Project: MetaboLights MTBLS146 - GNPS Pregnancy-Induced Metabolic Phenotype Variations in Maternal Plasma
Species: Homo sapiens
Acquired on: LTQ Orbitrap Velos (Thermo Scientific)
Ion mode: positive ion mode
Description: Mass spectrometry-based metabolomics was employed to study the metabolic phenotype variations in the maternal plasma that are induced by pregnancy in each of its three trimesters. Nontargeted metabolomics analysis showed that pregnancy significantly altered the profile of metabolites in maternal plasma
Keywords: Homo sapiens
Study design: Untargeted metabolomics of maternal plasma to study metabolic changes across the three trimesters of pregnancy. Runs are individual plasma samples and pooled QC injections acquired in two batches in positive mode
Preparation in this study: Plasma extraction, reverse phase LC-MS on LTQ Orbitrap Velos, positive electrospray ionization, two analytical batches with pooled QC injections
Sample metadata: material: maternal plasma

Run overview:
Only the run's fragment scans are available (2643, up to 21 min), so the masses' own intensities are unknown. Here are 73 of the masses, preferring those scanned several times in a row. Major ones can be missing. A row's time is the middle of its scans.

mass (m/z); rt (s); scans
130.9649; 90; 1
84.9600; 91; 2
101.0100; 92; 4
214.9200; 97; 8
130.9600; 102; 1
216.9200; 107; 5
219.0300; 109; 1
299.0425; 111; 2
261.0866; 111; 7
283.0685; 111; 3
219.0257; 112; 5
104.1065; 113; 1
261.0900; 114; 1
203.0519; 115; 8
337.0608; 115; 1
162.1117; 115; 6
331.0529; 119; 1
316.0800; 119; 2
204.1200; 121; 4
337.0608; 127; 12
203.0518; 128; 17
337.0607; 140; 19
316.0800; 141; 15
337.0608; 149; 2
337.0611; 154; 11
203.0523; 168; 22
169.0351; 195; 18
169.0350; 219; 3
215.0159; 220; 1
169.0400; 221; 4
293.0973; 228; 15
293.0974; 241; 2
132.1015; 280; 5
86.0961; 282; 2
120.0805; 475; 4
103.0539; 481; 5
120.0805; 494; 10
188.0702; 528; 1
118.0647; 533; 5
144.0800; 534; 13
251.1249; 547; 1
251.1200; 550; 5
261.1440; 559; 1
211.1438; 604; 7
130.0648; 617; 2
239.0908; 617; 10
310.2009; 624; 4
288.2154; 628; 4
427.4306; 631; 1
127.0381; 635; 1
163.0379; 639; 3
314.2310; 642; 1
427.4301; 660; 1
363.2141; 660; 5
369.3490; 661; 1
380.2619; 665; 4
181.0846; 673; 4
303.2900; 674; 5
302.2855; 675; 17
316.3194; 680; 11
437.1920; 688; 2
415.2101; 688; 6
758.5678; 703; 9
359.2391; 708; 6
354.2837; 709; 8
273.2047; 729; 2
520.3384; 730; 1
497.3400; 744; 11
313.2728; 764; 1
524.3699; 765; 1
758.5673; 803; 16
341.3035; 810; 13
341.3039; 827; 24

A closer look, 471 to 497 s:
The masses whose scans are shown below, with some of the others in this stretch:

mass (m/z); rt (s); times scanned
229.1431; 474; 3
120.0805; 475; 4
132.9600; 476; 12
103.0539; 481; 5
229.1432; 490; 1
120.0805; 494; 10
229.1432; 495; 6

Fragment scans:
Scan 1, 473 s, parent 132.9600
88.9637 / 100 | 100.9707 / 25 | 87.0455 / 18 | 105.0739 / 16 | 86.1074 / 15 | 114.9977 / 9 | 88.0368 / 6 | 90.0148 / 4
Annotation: Likely inorganic or metal-containing ion. A better scan would help confirm this. (p = 0.78)

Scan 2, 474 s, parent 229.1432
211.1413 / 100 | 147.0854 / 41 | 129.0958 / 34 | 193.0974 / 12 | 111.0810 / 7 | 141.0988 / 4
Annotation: Tentative composition C12H21O4+. A better scan would help confirm this. Some main peaks are unassigned, so the spectrum may be mixed.

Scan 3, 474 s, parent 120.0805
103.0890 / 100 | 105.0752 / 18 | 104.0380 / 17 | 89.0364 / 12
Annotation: Tentative composition C8H10N+. A better scan would help confirm this. Some main peaks are unassigned, so the spectrum may be mixed.

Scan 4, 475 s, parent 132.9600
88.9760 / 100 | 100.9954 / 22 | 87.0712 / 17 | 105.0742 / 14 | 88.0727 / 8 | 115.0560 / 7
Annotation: Likely inorganic or metal-containing ion. A better scan would help confirm this. (p = 0.78)

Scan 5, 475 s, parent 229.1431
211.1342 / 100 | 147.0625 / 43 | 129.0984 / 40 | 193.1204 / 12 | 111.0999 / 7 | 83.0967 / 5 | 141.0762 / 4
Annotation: Tentative composition C12H21O4+. A better scan would help confirm this. (p = 0.87).
Peak assignments: 211.1342 C12H19O3+ (H2O lost) | 193.1204 C12H17O2+ (2 H2O lost)

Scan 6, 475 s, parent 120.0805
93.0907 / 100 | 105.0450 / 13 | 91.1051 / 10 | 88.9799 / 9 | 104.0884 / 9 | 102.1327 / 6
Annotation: Tentative composition C8H10N+. A better scan would help confirm this. Some main peaks are unassigned, so the spectrum may be mixed.

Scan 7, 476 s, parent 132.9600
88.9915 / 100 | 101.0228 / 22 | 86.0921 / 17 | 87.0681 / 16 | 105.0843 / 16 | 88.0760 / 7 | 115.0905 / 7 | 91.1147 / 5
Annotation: Likely inorganic or metal-containing ion. A better scan would help confirm this. (p = 0.78)

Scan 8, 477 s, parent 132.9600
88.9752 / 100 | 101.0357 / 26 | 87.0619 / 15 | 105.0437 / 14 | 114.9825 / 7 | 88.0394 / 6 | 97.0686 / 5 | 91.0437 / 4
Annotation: Likely inorganic or metal-containing ion. A better scan would help confirm this. (p = 0.78)

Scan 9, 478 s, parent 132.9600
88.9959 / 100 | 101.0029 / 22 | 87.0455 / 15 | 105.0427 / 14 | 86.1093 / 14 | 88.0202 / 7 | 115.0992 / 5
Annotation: Likely inorganic or metal-containing ion. A better scan would help confirm this. (p = 0.78)

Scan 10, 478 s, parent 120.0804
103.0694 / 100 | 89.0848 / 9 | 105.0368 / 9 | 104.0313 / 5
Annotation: Tentative composition C8H10N+. A better scan would help confirm this. Some main peaks are unassigned, so the spectrum may be mixed.

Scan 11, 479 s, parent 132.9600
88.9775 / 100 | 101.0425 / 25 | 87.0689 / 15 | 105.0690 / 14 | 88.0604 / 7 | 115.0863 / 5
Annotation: Likely inorganic or metal-containing ion. A better scan would help confirm this. (p = 0.78)

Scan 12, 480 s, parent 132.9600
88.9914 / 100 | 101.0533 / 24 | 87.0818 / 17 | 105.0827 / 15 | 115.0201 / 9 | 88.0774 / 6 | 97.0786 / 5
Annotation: Likely inorganic or metal-containing ion. A better scan would help confirm this. (p = 0.78)

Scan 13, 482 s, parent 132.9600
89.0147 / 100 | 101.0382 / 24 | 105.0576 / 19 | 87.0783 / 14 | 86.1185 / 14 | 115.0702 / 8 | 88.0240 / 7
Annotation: Likely inorganic or metal-containing ion. A better scan would help confirm this. (p = 0.78)

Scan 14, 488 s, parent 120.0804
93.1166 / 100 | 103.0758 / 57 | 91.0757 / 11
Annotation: Tentative composition C8H10N+. A better scan would help confirm this. Some main peaks are unassigned, so the spectrum may be mixed.

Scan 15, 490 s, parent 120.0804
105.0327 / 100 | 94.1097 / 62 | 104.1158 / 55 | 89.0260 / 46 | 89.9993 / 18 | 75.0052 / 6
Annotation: Tentative composition C8H10N+. A better scan would help confirm this. Some main peaks are unassigned, so the spectrum may be mixed.

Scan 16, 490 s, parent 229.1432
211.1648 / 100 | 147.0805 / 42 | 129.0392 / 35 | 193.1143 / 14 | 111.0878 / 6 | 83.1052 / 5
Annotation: Tentative composition C12H21O4+. A better scan would help confirm this. Some main peaks are unassigned, so the spectrum may be mixed.

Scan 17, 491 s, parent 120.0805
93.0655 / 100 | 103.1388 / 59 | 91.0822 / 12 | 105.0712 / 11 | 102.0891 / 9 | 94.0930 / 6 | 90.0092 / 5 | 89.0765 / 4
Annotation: Tentative composition C8H10N+. A better scan would help confirm this. Some main peaks are unassigned, so the spectrum may be mixed.

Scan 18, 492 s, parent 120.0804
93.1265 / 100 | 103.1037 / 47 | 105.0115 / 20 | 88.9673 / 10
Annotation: Tentative composition C8H10N+. A better scan would help confirm this. Some main peaks are unassigned, so the spectrum may be mixed.

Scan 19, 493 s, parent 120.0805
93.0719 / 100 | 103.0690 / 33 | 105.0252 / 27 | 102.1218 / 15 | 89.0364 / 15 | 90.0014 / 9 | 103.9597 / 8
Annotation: Tentative composition C8H10N+. A better scan would help confirm this. Some main peaks are unassigned, so the spectrum may be mixed.

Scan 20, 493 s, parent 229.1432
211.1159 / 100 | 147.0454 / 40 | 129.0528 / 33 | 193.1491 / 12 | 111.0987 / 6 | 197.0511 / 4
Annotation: Tentative composition C12H21O4+. A better scan would help confirm this. Some main peaks are unassigned, so the spectrum may be mixed.

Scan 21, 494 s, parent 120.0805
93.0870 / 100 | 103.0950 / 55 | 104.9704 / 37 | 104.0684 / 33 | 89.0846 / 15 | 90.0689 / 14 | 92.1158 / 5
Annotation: Tentative composition C8H10N+. A better scan would help confirm this. Some main peaks are unassigned, so the spectrum may be mixed.

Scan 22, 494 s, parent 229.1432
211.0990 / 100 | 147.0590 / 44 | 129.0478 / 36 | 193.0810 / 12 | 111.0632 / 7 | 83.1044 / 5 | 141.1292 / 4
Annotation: Ion formula C12H21O4+; adduct and structure open. A better scan would help confirm this. Some main peaks are unassigned, so the spectrum may be mixed.

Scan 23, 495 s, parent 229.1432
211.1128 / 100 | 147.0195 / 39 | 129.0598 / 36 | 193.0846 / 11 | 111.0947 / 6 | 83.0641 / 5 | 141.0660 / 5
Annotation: Tentative composition C12H21O4+. A better scan would help confirm this. Some main peaks are unassigned, so the spectrum may be mixed.

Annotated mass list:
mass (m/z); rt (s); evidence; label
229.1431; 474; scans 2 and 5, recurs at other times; tentatively C12H21O4+ (the spectrum may be mixed) (perhaps background, or a peak's tail)
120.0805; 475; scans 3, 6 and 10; tentatively C8H10N+ (the spectrum may be mixed)
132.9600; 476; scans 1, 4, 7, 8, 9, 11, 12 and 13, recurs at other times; probably an inorganic or metal-containing ion (perhaps background, or a peak's tail)
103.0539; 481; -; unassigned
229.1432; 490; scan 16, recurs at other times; tentatively C12H21O4+ (the spectrum may be mixed) (perhaps background, or a peak's tail)
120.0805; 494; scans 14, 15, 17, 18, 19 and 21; tentatively C8H10N+ (the spectrum may be mixed)
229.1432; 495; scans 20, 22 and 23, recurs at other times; tentatively C12H21O4+ (the spectrum may be mixed) (perhaps background, or a peak's tail)